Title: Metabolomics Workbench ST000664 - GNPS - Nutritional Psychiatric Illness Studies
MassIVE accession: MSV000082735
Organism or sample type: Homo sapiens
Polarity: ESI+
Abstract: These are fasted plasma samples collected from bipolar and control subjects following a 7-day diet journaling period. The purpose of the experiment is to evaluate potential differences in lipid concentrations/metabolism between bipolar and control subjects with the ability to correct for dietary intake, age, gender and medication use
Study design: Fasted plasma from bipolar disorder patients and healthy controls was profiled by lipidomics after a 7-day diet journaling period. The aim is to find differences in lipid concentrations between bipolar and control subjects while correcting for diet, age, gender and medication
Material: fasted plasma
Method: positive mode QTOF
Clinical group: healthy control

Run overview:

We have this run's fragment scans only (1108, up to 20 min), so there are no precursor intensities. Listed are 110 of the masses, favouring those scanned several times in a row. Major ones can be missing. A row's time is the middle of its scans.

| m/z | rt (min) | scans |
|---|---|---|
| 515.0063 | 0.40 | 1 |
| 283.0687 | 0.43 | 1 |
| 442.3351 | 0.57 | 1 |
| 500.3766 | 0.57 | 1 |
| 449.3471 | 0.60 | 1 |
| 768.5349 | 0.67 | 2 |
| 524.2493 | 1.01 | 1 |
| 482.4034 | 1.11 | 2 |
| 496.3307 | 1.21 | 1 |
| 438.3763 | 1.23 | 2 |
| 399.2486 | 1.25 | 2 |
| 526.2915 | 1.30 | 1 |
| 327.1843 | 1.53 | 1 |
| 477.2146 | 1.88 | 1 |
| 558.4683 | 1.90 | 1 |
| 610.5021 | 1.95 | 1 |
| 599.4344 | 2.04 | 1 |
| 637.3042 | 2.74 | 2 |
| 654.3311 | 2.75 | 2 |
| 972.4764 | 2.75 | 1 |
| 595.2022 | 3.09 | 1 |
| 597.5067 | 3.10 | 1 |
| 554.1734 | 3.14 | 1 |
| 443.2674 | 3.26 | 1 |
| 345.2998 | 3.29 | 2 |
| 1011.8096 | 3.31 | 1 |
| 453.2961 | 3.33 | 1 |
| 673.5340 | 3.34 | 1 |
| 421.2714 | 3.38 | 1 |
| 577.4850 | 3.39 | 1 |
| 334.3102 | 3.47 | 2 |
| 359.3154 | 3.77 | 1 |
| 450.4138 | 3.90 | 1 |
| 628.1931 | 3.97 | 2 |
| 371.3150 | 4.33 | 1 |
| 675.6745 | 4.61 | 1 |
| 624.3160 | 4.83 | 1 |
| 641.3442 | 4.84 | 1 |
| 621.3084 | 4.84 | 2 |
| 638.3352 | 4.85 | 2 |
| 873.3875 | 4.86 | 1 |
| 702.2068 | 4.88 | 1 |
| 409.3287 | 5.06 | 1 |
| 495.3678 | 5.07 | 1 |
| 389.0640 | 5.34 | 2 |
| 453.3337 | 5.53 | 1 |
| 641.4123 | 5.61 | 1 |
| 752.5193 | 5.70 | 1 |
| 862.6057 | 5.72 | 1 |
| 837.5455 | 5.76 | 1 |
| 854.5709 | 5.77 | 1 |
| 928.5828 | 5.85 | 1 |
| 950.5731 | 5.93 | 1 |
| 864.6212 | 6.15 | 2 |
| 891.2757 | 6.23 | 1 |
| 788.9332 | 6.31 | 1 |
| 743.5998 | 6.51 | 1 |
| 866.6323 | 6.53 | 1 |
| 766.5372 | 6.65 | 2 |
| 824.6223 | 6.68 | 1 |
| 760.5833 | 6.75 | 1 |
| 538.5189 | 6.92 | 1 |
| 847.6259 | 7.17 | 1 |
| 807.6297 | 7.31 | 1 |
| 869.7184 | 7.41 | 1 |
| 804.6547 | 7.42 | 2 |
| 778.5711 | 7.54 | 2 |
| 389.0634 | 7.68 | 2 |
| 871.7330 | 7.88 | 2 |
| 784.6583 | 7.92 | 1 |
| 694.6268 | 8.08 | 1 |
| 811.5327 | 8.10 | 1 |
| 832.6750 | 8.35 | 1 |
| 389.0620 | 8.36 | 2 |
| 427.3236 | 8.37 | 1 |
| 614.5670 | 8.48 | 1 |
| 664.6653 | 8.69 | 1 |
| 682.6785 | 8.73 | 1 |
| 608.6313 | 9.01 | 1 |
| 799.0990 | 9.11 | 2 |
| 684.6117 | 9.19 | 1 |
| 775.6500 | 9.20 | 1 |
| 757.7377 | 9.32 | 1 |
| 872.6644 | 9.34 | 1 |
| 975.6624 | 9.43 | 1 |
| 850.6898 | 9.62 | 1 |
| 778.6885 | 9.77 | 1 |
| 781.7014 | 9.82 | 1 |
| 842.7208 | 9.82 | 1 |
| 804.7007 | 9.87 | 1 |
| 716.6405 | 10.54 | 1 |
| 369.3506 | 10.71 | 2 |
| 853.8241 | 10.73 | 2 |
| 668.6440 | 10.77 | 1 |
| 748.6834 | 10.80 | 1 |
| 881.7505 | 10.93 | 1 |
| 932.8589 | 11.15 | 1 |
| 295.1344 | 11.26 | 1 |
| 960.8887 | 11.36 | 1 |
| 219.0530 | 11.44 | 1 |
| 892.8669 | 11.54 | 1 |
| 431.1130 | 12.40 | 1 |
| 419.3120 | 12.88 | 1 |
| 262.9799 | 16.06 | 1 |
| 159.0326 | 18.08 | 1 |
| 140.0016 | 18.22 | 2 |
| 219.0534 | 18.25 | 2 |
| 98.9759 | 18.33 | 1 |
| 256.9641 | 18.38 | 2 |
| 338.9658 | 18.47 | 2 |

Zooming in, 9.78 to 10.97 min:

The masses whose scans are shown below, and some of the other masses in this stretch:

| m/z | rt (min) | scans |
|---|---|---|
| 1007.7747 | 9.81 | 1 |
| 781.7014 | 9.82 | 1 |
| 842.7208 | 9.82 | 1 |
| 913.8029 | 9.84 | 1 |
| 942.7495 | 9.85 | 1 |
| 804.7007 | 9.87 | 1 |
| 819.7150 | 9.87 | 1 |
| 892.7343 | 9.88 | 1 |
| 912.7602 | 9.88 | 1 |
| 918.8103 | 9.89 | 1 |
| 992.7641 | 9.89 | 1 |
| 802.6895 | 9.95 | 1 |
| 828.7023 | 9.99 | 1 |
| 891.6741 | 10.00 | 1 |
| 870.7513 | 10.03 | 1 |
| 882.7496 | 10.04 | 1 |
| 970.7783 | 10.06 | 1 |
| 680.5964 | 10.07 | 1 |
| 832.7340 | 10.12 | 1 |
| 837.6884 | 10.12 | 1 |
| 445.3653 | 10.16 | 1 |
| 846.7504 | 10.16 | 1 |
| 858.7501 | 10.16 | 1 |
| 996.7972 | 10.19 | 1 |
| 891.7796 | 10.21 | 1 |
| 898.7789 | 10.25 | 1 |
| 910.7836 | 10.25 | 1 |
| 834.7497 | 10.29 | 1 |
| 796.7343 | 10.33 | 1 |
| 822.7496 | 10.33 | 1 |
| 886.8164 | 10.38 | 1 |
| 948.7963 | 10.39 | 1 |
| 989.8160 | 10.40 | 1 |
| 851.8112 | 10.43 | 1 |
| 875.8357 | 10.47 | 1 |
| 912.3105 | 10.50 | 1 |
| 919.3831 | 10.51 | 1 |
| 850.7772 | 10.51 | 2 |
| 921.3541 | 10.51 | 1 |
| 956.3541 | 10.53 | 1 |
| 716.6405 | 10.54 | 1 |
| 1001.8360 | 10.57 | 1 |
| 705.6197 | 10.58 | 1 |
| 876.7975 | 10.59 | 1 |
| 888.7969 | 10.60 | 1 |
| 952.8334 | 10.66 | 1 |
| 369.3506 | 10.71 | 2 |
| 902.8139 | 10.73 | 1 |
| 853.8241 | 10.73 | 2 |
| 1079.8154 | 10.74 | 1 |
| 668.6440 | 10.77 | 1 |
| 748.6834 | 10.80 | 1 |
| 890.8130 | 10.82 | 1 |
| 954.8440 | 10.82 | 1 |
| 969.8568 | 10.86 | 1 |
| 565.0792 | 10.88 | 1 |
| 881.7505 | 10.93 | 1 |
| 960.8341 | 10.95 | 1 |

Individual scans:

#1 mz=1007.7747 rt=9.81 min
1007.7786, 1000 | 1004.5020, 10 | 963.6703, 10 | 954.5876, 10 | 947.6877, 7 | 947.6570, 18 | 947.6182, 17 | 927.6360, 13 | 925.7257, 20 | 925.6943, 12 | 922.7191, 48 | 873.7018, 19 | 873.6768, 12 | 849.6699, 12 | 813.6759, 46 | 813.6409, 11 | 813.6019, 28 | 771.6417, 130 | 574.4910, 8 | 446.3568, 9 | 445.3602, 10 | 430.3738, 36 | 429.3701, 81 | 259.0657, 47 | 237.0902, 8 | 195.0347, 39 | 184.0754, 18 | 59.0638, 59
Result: Tentative composition C65H103N2O6+. Another ion of the same compound would help confirm this. Confidence 0.67.
Peak assignments: 184.0754 C12H10NO+; 237.0902 C16H13O2+; 445.3602 C31H45N2+; 813.6019 C53H81O6+; 813.6409 C54H85O5+; 925.7257 C61H97O6+ (C4H6N2 lost); 1007.7786 precursor

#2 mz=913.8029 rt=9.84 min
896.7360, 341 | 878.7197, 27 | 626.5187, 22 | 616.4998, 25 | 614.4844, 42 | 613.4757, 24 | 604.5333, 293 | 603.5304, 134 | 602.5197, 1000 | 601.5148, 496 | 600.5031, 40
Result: Tentative composition C58H106NO6+. The selected precursor is its M+1 isotope peak.

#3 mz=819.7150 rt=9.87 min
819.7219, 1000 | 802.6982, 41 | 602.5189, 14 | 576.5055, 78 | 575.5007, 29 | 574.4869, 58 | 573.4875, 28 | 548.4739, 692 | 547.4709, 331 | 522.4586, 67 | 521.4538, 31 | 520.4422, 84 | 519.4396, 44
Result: Tentative composition C50H95N2O6+. Another ion of the same compound would help confirm this. Confidence 0.53.
Peak assignments: 574.4869 C36H64NO4+; 802.6982 C50H92NO6+ (NH3 lost); 819.7219 precursor

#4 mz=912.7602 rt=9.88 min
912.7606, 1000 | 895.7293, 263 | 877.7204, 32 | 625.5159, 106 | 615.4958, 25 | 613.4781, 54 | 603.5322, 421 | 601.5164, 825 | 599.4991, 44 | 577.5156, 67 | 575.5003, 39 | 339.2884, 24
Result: Tentative composition C57H102NO7+.
Peak assignments: 575.5003 C37H67O4+; 577.5156 C37H69O4+; 601.5164 C39H69O4+; 603.5322 C39H71O4+; 625.5159 C41H69O4+; 912.7606 precursor

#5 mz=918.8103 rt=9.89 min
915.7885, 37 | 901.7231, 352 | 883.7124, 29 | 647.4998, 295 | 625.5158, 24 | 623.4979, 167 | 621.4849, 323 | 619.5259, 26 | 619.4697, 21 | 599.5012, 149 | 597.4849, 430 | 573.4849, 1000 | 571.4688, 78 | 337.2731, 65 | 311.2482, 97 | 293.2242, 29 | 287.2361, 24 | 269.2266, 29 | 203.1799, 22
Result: Tentative composition C57H108NO7+.

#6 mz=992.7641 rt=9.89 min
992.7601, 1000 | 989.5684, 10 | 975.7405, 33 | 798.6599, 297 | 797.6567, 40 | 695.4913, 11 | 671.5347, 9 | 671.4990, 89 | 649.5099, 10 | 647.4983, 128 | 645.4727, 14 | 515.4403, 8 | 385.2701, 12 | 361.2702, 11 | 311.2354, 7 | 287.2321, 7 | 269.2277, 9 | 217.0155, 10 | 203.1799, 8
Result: Formula only (level 4): ion C65H102NO6+; adduct uncertain.
Peak assignments: 671.4990 C45H67O4+; 797.6567 C58H85O+; 975.7405 C65H99O6+ (NH3 lost); 992.7601 precursor

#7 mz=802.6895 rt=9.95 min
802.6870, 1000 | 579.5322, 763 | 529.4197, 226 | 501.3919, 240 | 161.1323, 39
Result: Tentative composition C50H92NO6+.
Peak assignments: 161.1323 C12H17+; 501.3919 C32H53O4+; 579.5322 C37H71O4+; 802.6870 precursor

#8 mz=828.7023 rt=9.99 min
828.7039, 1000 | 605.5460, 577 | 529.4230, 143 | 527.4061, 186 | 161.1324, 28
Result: Ion formula C50H95NNaO6+; adduct and structure open. Another ion of the same compound would help confirm this. Confidence 0.98.
Peak assignments: 161.1324 C12H17+; 527.4061 C32H56NaO4+; 529.4230 C32H58NaO4+; 605.5460 C37H74NaO4+; 828.7039 precursor

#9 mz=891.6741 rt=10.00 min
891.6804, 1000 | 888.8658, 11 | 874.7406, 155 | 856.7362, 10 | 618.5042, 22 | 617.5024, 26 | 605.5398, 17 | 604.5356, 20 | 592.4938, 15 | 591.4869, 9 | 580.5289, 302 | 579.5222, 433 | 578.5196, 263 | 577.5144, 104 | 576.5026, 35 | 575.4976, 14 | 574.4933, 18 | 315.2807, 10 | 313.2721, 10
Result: Tentative composition C55H96KO6+. Another ion of the same compound would help confirm this.

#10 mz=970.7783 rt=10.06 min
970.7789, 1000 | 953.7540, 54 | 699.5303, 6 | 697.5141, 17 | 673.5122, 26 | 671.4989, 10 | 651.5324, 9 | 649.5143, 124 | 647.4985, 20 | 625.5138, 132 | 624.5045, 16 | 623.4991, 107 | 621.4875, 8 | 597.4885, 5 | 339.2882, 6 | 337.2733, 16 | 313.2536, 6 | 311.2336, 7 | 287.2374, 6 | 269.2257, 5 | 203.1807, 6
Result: Tentative composition C61H105NNaO6+. Another ion of the same compound would help confirm this. Confidence 0.71.
Peak assignments: 203.1807 C15H23+; 287.2374 C20H31O+; 311.2336 C20H32NaO+; 313.2536 C22H33O+; 625.5138 C39H70NaO4+; 647.4985 C41H68NaO4+; 649.5143 C41H70NaO4+; 671.4989 C43H68NaO4+; 673.5122 C43H70NaO4+; 697.5141 C45H70NaO4+; 699.5303 C45H72NaO4+; 953.7540 C61H102NaO6+ (NH3 lost); 970.7789 precursor

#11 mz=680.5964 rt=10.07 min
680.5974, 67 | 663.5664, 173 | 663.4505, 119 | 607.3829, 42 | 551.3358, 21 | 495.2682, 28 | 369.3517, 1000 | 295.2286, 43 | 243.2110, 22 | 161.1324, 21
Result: Ion C45H78NO3+, likely [M+NH4]+ of C45H74O3; structure open. Confidence 0.99. Likely class: Steroids and steroid derivatives.
Structure candidates for C45H74O3 [M+NH4]+, most likely first: CCCCCc1oc(CCCCCCC(=O)OC2CCC3(C)C(=CCC4C3CCC3(C)C(C(C)CCCC(C)C)CCC43)C2)c(C)c1C, p=0.14; CCCc1oc(CCCCCCCCC(=O)OC2CCC3(C)C(=CCC4C3CCC3(C)C(C(C)CCCC(C)C)CCC43)C2)c(C)c1C, p=0.10; something else, p=0.76
Peak assignments: 295.2286 C18H31O3+; 369.3517 C27H45+; 680.5974 precursor

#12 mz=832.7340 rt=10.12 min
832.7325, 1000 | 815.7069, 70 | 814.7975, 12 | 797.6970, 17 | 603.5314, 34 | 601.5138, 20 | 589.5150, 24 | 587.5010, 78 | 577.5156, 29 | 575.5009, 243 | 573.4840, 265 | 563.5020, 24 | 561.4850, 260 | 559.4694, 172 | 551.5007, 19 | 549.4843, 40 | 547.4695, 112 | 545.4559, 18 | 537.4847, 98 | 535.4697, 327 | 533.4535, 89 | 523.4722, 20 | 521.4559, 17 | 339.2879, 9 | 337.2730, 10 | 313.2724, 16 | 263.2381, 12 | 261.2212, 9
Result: triacylglycerol; TG 49:3; C52H94O6; [M+NH4]+.
Peak assignments: 313.2724 C19H37O3+; 521.4559 C33H61O4+; 523.4722 C33H63O4+; 533.4535 C34H61O4+; 535.4697 C34H63O4+; 537.4847 C34H65O4+; 545.4559 C35H61O4+; 547.4695 C35H63O4+; 549.4843 C35H65O4+; 551.5007 C35H67O4+; 559.4694 C36H63O4+; 561.4850 C36H65O4+; 563.5020 C36H67O4+; 573.4840 C37H65O4+; 575.5009 C37H67O4+; 577.5156 C37H69O4+; 587.5010 C38H67O4+; 603.5314 C39H71O4+; 797.6970 C52H93O5+ (H2O + NH3 lost); 815.7069 C52H95O6+ (NH3 lost); 832.7325 precursor

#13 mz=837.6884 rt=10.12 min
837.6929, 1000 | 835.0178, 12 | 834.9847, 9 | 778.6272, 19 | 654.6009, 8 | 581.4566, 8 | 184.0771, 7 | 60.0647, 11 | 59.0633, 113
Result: Comes out with scan 12, and together they fit one molecule, C52H94O6, as [M+NH4]+ there and [M+Na]+ here. That would make the ion C52H94NaO6+.

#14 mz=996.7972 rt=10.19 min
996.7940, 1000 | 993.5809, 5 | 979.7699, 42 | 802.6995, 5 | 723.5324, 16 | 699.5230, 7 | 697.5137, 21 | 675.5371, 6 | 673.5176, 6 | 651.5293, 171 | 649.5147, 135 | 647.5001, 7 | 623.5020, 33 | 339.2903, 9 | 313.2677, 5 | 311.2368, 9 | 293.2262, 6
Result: Lipid: TG 62:12 (C65H102O6, [M+NH4]+).
Peak assignments: 311.2368 C22H31O+; 339.2903 C21H39O3+; 623.5020 C41H67O4+; 647.5001 C43H67O4+; 649.5147 C43H69O4+; 723.5324 C49H71O4+; 979.7699 C65H103O6+ (NH3 lost); 996.7940 precursor

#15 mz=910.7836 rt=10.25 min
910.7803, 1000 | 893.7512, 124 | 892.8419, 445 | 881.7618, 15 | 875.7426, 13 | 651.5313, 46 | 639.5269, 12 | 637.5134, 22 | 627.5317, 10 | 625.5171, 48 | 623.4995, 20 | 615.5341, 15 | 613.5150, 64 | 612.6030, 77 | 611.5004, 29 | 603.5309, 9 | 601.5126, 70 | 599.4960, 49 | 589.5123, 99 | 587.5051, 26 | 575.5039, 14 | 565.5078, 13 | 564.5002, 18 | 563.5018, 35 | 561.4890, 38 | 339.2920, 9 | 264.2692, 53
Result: Ion formula C58H104NO6+; adduct and structure open.

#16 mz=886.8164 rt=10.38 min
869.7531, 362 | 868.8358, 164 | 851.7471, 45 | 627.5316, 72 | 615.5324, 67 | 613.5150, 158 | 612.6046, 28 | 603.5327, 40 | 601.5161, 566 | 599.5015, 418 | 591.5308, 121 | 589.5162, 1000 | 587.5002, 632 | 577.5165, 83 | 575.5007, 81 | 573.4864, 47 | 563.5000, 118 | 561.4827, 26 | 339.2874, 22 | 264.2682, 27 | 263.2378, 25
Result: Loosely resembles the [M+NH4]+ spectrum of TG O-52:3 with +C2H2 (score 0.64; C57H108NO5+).

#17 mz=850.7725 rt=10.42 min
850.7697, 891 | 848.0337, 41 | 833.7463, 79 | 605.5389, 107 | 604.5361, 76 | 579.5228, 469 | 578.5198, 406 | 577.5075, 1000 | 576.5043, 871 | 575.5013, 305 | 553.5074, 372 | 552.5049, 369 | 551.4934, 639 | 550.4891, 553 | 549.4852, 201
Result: Ion formula C53H102NO6+; adduct and structure open. Confidence 0.93. Likely class: Glycerolipids. The selected precursor is its M+2 isotope peak.

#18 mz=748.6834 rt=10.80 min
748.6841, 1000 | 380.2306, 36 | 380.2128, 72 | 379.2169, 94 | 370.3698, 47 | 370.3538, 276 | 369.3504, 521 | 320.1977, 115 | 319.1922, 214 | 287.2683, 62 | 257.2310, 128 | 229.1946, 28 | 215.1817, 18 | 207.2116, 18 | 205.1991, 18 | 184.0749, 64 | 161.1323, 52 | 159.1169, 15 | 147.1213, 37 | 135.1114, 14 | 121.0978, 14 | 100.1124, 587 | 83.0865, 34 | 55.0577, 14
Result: Small ions: 161.1323 C12H17+, 100.1124 C6H14N+, 83.0865 C6H11+.

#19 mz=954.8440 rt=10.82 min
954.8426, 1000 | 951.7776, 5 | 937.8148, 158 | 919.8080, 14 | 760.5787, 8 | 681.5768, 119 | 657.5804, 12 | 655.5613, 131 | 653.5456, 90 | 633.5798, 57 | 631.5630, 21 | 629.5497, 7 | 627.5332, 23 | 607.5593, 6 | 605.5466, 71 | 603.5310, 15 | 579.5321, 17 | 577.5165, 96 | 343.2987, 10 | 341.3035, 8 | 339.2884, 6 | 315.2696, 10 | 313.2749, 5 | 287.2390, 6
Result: Ion formula C61H112NO6+; adduct and structure open. A better scan would help confirm this.

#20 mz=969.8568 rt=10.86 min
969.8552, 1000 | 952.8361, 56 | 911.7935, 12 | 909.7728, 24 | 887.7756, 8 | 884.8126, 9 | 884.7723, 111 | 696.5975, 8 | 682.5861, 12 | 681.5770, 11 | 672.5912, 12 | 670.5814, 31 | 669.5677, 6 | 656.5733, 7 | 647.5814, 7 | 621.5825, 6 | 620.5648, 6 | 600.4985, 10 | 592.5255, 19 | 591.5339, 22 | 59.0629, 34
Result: Tentative composition C61H113N2O6+. Another ion of the same compound would help confirm this. Confidence 0.71.
Peak assignments: 592.5255 C41H68O2+•; 600.4985 C38H66NO4+; 621.5825 C40H77O4+; 670.5814 C43H76NO4+; 672.5912 C43H78NO4+; 696.5975 C45H78NO4+; 884.7723 C56H102NO6+ (C5H11N lost); 884.8126 C57H106NO5+ (C4H7NO lost); 909.7728 C58H103NO6+•; 911.7935 C58H105NO6+•; 952.8361 C61H110NO6+ (NH3 lost); 969.8552 precursor

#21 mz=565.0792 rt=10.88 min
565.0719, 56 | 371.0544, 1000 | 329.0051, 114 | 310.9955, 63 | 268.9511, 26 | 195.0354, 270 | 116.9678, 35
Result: Formula candidates: C27H22N2O8PS+ 0.10.

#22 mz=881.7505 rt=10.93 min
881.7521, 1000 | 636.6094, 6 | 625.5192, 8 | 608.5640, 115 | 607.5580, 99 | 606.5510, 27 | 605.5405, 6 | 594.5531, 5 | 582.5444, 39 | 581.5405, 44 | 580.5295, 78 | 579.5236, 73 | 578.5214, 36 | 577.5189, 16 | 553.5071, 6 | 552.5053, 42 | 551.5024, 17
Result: Ion formula C55H102NaO6+; adduct and structure open. Another ion of the same compound would help confirm this.

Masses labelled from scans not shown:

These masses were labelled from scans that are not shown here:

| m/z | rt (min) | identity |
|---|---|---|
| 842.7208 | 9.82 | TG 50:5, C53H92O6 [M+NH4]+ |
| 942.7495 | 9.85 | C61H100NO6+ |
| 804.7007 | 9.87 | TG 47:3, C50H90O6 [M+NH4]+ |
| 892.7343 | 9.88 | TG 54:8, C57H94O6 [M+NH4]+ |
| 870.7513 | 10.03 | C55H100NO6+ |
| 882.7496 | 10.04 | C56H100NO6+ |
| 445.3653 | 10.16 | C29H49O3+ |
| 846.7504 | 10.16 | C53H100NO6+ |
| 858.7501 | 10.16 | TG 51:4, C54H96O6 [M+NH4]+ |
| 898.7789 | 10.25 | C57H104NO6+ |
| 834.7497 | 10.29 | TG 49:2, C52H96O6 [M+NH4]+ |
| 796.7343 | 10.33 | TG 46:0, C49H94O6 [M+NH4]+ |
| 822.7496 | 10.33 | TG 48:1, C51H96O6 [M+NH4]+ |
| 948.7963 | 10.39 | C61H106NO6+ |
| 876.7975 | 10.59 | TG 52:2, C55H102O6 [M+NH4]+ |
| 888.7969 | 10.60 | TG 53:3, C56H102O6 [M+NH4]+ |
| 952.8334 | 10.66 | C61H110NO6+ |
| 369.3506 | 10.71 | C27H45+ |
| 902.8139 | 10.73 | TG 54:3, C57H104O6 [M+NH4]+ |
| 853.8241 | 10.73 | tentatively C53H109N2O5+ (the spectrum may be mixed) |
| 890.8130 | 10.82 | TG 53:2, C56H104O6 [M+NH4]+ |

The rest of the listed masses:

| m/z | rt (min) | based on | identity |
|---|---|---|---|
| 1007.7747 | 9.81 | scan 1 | tentatively C65H103N2O6+ |
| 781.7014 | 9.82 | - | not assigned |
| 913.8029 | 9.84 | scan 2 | perhaps an isotope peak of C58H106NO6+ |
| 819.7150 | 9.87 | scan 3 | tentatively C50H95N2O6+ |
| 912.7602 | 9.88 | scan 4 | tentatively C57H102NO7+ |
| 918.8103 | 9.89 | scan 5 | tentatively C57H108NO7+ |
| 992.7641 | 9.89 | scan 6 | C65H102NO6+ |
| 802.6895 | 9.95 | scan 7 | tentatively C50H92NO6+ |
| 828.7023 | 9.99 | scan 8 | probably C50H95NNaO6+ |
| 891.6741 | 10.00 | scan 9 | tentatively C55H96KO6+ |
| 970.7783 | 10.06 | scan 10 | tentatively C61H105NNaO6+ |
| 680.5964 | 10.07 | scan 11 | probably C45H74O3 [M+NH4]+ |
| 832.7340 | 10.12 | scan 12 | TG 49:3, C52H94O6 [M+NH4]+ |
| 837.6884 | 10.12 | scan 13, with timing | probably [M+Na]+ of the molecule that gives 832.7340 (TG 49:3) |
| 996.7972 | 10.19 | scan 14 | TG 62:12, C65H102O6 [M+NH4]+ |
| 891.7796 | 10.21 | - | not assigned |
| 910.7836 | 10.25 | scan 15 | probably C58H104NO6+ |
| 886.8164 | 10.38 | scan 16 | not assigned |
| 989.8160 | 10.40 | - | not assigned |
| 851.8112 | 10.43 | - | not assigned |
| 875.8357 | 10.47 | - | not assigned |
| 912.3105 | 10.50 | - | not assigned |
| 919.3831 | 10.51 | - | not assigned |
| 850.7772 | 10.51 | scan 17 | perhaps an isotope peak of C53H102NO6+ |
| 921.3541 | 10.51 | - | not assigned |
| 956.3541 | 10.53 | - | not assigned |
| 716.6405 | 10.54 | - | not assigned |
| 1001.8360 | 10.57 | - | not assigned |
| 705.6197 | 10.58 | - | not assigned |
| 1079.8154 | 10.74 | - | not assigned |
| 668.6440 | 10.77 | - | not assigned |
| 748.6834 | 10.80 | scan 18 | not assigned |
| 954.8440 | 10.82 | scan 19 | probably C61H112NO6+ |
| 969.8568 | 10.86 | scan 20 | tentatively C61H113N2O6+ |
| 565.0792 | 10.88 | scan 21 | not assigned |
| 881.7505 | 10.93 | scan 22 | probably C55H102NaO6+ |
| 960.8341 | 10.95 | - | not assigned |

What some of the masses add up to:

- At 10.12 min, 2 masses probably come from one molecule, TG 49:3 (C52H94O6): 832.7340 [M+NH4]+ and 837.6884 [M+Na]+.